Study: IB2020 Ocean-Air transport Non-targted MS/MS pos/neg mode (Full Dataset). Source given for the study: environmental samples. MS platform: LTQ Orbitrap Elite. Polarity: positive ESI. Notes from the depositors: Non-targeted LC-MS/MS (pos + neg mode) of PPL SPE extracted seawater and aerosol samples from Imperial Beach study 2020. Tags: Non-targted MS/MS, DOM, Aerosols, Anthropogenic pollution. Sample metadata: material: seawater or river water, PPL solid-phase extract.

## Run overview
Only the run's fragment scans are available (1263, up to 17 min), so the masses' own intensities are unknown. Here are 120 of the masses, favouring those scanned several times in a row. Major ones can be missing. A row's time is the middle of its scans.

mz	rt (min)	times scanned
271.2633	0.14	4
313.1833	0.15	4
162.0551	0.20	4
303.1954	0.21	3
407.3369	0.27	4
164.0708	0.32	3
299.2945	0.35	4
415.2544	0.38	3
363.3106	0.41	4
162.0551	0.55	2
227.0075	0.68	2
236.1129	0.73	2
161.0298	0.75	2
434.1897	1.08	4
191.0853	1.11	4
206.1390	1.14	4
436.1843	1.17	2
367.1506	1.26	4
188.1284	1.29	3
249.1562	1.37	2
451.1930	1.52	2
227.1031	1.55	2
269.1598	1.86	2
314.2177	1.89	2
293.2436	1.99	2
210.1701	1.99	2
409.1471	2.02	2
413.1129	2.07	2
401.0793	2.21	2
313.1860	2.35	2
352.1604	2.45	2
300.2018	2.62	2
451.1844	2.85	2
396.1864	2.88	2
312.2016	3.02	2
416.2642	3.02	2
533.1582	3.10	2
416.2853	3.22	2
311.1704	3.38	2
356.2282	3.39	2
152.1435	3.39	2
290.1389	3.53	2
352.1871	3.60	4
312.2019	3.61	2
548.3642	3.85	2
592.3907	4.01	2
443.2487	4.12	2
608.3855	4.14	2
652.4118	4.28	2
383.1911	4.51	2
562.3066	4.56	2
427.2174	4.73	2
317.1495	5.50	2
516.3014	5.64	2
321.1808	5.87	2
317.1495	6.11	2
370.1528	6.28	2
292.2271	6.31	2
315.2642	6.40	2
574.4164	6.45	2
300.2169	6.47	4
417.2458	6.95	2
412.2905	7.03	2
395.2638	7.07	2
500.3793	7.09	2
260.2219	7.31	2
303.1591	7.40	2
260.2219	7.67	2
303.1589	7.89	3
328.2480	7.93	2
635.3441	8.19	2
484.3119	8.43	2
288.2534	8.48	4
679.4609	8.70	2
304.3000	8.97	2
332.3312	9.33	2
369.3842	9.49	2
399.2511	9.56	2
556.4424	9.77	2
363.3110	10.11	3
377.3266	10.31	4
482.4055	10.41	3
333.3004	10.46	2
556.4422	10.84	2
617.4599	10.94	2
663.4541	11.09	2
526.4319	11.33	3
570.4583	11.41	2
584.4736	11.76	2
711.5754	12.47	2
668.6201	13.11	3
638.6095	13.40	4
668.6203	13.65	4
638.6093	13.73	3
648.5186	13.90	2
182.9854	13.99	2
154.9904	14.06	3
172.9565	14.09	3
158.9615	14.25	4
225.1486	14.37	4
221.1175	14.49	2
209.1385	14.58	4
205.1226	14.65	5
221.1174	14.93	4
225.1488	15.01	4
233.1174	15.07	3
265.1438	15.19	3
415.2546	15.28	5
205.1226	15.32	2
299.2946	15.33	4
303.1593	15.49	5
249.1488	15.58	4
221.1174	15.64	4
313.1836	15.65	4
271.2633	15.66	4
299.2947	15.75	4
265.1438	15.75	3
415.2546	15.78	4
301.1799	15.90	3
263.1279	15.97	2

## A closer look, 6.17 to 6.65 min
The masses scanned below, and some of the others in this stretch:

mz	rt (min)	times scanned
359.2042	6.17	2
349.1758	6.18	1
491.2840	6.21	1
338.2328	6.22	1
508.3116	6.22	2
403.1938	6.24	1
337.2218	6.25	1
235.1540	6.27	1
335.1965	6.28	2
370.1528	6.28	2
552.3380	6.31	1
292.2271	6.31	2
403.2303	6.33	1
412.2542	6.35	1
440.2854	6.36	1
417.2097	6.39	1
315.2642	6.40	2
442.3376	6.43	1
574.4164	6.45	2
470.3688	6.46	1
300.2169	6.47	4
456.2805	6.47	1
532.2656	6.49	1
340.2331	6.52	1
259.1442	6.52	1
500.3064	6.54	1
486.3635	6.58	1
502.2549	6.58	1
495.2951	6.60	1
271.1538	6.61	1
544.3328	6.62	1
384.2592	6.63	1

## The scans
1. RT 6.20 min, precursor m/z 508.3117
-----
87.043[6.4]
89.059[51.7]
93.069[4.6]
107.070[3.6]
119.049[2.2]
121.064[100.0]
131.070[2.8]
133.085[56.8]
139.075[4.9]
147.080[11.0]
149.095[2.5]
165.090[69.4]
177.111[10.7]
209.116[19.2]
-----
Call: [M+NH4]+ of C24H42O10, probably OCCOCCOCCOCCOCCOCCOCCOCCOCCOc1ccccc1. Estimated probability 0.76. Likely class: Phenol ethers.
Peak assignments:
87.043 C4H7O2+
89.059 C4H9O2+
93.069 C7H9+
121.064 C8H9O+
133.085 C6H13O3+
139.075 C8H11O2+
147.080 C10H11O+
165.090 C10H13O2+
177.111 C8H17O4+
209.116 C12H17O3+
Structure candidates for C24H42O10 [M+NH4]+, most likely first:
OCCOCCOCCOCCOCCOCCOCCOCCOCCOc1ccccc1 (76%)
none of these (24%)

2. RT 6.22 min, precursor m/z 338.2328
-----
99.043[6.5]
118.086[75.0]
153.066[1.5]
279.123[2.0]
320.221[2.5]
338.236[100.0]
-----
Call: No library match. Ranked ion formulas (unconfirmed): C19H32NO4+ 0.90. The first would be C19H31NO4 as [M+H]+. If C19H32NO4+: fragment formulas: 118.086 C5H12NO2+, 99.043 C5H7O2+.

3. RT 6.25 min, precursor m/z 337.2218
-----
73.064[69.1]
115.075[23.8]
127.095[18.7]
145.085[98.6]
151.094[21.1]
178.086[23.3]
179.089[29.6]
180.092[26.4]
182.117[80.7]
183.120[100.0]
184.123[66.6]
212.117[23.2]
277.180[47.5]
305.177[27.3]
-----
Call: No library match. Formula: undetermined. By mass alone: 115.075 C6H11O2+.

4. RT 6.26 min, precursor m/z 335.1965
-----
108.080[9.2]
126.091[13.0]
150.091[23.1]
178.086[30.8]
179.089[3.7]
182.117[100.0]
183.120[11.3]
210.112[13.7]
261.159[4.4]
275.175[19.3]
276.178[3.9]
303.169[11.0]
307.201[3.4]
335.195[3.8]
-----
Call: C18H27N2O4+; most likely C18H26N2O4 as [M+H]+. No structure assigned. Estimated probability 0.85.
Peak assignments:
108.080 C7H10N+
126.091 C7H12NO+
150.091 C9H12NO+
178.086 C10H12NO2+
182.117 C10H16NO2+
210.112 C11H16NO3+
261.159 C15H21N2O2+
275.175 C16H23N2O2+
303.169 C17H23N2O3+
335.195 C18H27N2O4+ (precursor)

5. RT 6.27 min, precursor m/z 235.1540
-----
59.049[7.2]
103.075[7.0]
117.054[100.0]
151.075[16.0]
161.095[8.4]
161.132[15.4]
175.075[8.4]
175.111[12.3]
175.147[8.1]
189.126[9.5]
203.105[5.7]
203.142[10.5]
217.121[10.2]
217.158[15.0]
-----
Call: Tentatively methyl 2-[2-(2-butoxyethoxy)ethoxy]acetate, CCCCOCCOCCOCC(=O)OC or a related isomer (C11H22O5, [M+H]+). Estimated probability 0.50.
Peak assignments:
59.049 C3H7O+
103.075 C5H11O2+
117.054 C5H9O3+
151.075 C9H11O2+
Structure candidates for C11H22O5 [M+H]+, most likely first:
methyl 2-[2-(2-butoxyethoxy)ethoxy]acetate, CCCCOCCOCCOCC(=O)OC (38%)
none of these (62%)

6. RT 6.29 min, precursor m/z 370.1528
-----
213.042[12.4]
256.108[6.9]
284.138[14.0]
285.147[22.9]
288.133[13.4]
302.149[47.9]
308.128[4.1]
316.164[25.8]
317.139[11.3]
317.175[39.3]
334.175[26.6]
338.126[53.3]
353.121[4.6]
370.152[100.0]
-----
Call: Best ion formula, uncertain: C17H25ClN3O4+. Estimated probability 0.65.
Peak assignments:
213.042 C9H10ClN2O2+
256.108 C13H19ClNO2+
284.138 C16H18N3O2+
302.149 C16H20N3O3+
316.164 C17H22N3O3+
334.175 C17H24N3O4+
338.126 C16H21ClN3O3+
370.152 C17H25ClN3O4+ (precursor)

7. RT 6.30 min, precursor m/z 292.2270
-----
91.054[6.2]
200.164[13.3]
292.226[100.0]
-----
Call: C18H30NO2+; most likely C18H29NO2 as [M+H]+. No structure assigned. Estimated probability 0.92.
Peak assignments:
91.054 C7H7+
200.164 C11H22NO2+
292.226 C18H30NO2+ (precursor)

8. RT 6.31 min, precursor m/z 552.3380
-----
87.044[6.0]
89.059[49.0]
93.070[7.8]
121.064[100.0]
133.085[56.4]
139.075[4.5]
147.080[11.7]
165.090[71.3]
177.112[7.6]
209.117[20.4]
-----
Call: [M+NH4]+ of C26H46O11, probably OCCOCCOCCOCCOCCOCCOCCOCCOCCOCCOc1ccccc1. Estimated probability 0.74. Likely class: Phenol ethers.
Peak assignments:
87.044 C4H7O2+
89.059 C4H9O2+
93.070 C7H9+
121.064 C8H9O+
133.085 C6H13O3+
139.075 C8H11O2+
147.080 C10H11O+
165.090 C10H13O2+
177.112 C8H17O4+
209.117 C12H17O3+
Structure candidates for C26H46O11 [M+NH4]+, most likely first:
OCCOCCOCCOCCOCCOCCOCCOCCOCCOCCOc1ccccc1 (74%)
none of these (26%)

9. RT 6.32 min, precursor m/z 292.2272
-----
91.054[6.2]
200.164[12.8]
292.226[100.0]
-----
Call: C18H30NO2+; most likely C18H29NO2 as [M+H]+. No structure assigned. Estimated probability 0.92.
Peak assignments:
91.054 C7H7+
200.164 C11H22NO2+
292.226 C18H30NO2+ (precursor)

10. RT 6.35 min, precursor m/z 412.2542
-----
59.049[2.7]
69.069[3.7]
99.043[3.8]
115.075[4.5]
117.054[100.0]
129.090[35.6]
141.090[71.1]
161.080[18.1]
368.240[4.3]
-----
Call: C18H38NO9+; most likely C18H34O9 as [M+NH4]+. No structure assigned. Estimated probability 0.96.
Peak assignments:
115.075 C6H11O2+
117.054 C5H9O3+
129.090 C7H13O2+
141.090 C8H13O2+
161.080 C7H13O4+

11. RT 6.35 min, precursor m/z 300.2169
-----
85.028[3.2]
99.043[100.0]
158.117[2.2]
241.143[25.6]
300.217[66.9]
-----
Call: Composition C16H30NO4+; not identified further. Estimated probability 1.00. Likely class: Fatty Acyls.
Peak assignments:
99.043 C5H7O2+
241.143 C13H21O4+
300.217 C16H30NO4+ (precursor)

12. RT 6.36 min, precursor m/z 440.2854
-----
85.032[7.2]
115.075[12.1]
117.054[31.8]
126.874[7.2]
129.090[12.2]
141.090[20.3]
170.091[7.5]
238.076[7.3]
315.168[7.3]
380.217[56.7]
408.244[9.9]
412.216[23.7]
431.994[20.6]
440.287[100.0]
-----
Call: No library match. Formula: undetermined. By mass alone: 141.090 C8H13O2+, 117.054 C5H9O3+, 115.075 C6H11O2+.

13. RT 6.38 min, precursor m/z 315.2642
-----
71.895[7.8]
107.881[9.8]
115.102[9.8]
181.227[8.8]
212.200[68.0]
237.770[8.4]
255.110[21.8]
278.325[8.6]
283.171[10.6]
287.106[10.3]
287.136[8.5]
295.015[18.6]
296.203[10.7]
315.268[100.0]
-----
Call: Best ion formula, uncertain: C17H35N2O3+. A better scan would help confirm this.

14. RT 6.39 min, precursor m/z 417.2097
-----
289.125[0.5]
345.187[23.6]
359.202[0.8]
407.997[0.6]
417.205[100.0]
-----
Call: Elutes with scan 10, and together they fit one molecule, C18H34O9, as [M+NH4]+ there and [M+Na]+ here. So this ion is probably C18H34NaO9+.
Peak assignments:
345.187 C15H30NaO7+
417.205 C18H34NaO9+ (precursor)

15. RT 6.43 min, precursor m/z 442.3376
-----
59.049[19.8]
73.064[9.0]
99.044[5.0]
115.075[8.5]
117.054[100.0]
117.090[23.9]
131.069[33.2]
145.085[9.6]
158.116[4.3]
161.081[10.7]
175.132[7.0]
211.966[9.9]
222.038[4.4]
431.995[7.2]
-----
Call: Tentatively PPG (7), CC(O)COC(C)COC(C)COC(C)COC(C)COC(C)COC(C)CO (C21H44O8, [M+NH4]+). Estimated probability 0.64.
Peak assignments:
59.049 C3H7O+
73.064 C4H9O+
99.044 C5H7O2+
115.075 C6H11O2+
117.054 C5H9O3+
117.090 C6H13O2+
131.069 C6H11O3+
145.085 C7H13O3+
158.116 C8H16NO2+
161.081 C7H13O4+
175.132 C9H19O3+
Structure candidates for C21H44O8 [M+NH4]+, most likely first:
PPG (7), CC(O)COC(C)COC(C)COC(C)COC(C)COC(C)COC(C)CO (64%)
none of these (36%)

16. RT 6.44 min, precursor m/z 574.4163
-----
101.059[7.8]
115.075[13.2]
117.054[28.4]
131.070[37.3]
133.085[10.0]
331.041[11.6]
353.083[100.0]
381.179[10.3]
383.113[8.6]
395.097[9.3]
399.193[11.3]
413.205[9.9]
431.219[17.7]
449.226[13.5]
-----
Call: Composition C27H60NO11+; not identified further. A better scan would help confirm this. Some main peaks are unassigned, so the spectrum may be mixed.

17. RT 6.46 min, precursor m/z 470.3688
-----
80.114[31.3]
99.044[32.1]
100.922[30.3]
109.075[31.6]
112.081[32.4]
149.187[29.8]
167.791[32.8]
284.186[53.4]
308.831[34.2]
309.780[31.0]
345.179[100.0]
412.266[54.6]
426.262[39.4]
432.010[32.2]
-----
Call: Composition C23H52NO8+; not identified further. A better scan would help confirm this.

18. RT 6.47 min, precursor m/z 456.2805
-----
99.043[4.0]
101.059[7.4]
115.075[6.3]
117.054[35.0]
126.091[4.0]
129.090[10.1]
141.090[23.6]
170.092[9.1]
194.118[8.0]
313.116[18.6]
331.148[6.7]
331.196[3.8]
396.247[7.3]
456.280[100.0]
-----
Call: Best ion formula, uncertain: C20H42NO10+. This ion alone may not settle the call. Estimated probability 0.67.
Peak assignments:
99.043 C5H7O2+
101.059 C5H9O2+
115.075 C6H11O2+
117.054 C5H9O3+
126.091 C7H12NO+
129.090 C7H13O2+
141.090 C8H13O2+
456.280 C20H42NO10+ (precursor)

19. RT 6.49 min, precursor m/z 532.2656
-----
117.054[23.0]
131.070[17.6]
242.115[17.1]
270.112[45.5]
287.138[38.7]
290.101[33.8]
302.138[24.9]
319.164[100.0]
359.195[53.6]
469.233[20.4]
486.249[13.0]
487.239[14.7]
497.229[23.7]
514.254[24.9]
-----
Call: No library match. Ranked ion formulas (unconfirmed): C27H38N3O8+ 0.47. Mass differences fit H2O to 514.254. By mass alone: 117.054 C5H9O3+.

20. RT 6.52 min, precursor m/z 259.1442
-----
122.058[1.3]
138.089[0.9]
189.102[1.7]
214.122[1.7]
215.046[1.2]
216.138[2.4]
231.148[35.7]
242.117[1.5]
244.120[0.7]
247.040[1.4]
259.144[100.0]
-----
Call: Best ion formula, uncertain: C15H19N2O2+. Estimated probability 0.73.
Peak assignments:
189.102 C11H13N2O+
214.122 C14H16NO+
216.138 C14H18NO+
231.148 C14H19N2O+
242.117 C15H16NO2+
259.144 C15H19N2O2+ (precursor)

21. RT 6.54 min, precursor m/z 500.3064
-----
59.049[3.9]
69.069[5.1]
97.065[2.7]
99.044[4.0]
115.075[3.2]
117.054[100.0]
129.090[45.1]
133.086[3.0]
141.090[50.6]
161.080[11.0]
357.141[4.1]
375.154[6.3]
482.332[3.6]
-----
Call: C22H46NO11+; most likely C22H42O11 as [M+NH4]+. No structure assigned. Estimated probability 0.96. Likely class: Carboxylic acids and derivatives.
Peak assignments:
69.069 C5H9+
99.044 C5H7O2+
117.054 C5H9O3+
129.090 C7H13O2+
141.090 C8H13O2+
161.080 C7H13O4+

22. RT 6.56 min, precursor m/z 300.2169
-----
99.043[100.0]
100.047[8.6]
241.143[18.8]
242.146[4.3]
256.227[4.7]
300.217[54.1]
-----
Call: Composition C16H30NO4+; not identified further. Estimated probability 1.00. Likely class: Fatty Acyls.
Peak assignments:
99.043 C5H7O2+
241.143 C13H21O4+
256.227 C15H30NO2+
300.217 C16H30NO4+ (precursor)
Structure candidates for C16H30NO4 [M]+, most likely first:
[4-carboxy-3-[(E)-oct-2-enoyl]oxybutyl]-trimethylazanium, CCCCCC=CC(=O)OC(CC[N+](C)(C)C)CC(=O)O (24%)
none of these (76%)

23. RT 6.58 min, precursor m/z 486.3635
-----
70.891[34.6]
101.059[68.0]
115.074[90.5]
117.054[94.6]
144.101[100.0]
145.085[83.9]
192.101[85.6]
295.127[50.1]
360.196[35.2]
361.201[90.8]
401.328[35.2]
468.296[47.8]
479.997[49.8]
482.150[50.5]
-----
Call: Composition C23H52NO9+; not identified further. A better scan would help confirm this.

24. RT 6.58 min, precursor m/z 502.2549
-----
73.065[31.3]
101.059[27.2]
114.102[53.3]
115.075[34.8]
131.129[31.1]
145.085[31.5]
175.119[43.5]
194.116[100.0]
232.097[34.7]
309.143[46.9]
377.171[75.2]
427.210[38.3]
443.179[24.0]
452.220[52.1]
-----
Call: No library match. Ranked ion formulas (unconfirmed): C26H36N3O7+ 0.22. Mass differences fit C3H9N to 443.179. By mass alone: 145.085 C7H13O3+, 131.129 C5H15N4+, 101.059 C5H9O2+, 73.065 C4H9O+.

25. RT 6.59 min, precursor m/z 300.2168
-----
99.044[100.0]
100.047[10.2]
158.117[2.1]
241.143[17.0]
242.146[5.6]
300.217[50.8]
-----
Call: Composition C16H30NO4+; not identified further. Estimated probability 1.00. Likely class: Fatty Acyls.
Peak assignments:
99.044 C5H7O2+
241.143 C13H21O4+
300.217 C16H30NO4+ (precursor)
Structure candidates for C16H30NO4 [M]+, most likely first:
[4-carboxy-3-[(E)-oct-2-enoyl]oxybutyl]-trimethylazanium, CCCCCC=CC(=O)OC(CC[N+](C)(C)C)CC(=O)O (24%)
none of these (76%)

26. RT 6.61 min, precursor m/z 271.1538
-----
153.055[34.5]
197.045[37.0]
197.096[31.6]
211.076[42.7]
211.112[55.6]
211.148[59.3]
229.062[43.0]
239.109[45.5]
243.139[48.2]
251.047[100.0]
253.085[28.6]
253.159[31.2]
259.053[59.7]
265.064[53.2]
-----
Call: Best ion formula, uncertain: C14H23O5+. This ion alone may not settle the call.

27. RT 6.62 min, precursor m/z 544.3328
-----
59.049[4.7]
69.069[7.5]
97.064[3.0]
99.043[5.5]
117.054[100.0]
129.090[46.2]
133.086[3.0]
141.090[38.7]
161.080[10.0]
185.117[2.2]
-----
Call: C24H50NO12+; most likely C24H46O12 as [M+NH4]+. No structure assigned. Estimated probability 0.97.
Peak assignments:
59.049 C3H7O+
69.069 C5H9+
99.043 C5H7O2+
117.054 C5H9O3+
129.090 C7H13O2+
141.090 C8H13O2+
161.080 C7H13O4+

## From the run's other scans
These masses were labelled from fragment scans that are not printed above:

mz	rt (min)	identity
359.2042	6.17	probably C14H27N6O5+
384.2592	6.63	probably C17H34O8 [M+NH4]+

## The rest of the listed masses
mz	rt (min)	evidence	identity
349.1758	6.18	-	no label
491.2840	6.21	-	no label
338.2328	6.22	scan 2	no label
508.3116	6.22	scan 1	likely OCCOCCOCCOCCOCCOCCOCCOCCOCCOc1ccccc1, C24H42O10 [M+NH4]+, usually a lab contaminant
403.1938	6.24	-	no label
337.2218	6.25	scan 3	no label
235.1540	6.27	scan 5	tentatively methyl 2-[2-(2-butoxyethoxy)ethoxy]acetate or an isomer, C11H22O5 [M+H]+, usually a lab contaminant
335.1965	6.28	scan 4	probably C18H26N2O4 [M+H]+
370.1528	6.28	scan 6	tentatively C17H25ClN3O4+
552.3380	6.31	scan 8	likely OCCOCCOCCOCCOCCOCCOCCOCCOCCOCCOc1ccccc1, C26H46O11 [M+NH4]+, usually a lab contaminant
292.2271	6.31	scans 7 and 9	probably C18H29NO2 [M+H]+
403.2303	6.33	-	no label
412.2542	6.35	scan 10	probably C18H34O9 [M+NH4]+, in a PEG-type series, so probably a contaminant
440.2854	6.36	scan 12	no label
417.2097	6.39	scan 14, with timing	probably [M+Na]+ of the molecule that gives 412.2542 (C18H34O9), in a PEG-type series, so probably a contaminant
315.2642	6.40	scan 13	tentatively C17H35N2O3+
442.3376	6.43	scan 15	tentatively PPG (7), C21H44O8 [M+NH4]+, usually a lab contaminant
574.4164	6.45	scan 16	probably C27H60NO11+ (the spectrum may be mixed)
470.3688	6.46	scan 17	probably C23H52NO8+
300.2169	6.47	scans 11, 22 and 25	C16H30NO4+
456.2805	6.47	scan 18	tentatively C20H42NO10+, in a PEG-type series, so probably a contaminant
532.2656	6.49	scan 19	no label
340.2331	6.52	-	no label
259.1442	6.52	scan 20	tentatively C15H19N2O2+
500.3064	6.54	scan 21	probably C22H42O11 [M+NH4]+, in a PEG-type series, so probably a contaminant
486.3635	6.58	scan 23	probably C23H52NO9+
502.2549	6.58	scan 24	no label
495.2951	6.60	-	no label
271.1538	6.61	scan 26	tentatively C14H23O5+
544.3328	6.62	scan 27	probably C24H46O12 [M+NH4]+, in a PEG-type series, so probably a contaminant

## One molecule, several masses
- At 6.35 min, 2 masses probably come from one molecule, C18H34O9, in a PEG-type series, so probably a contaminant: 412.2542 [M+NH4]+ and 417.2097 [M+Na]+.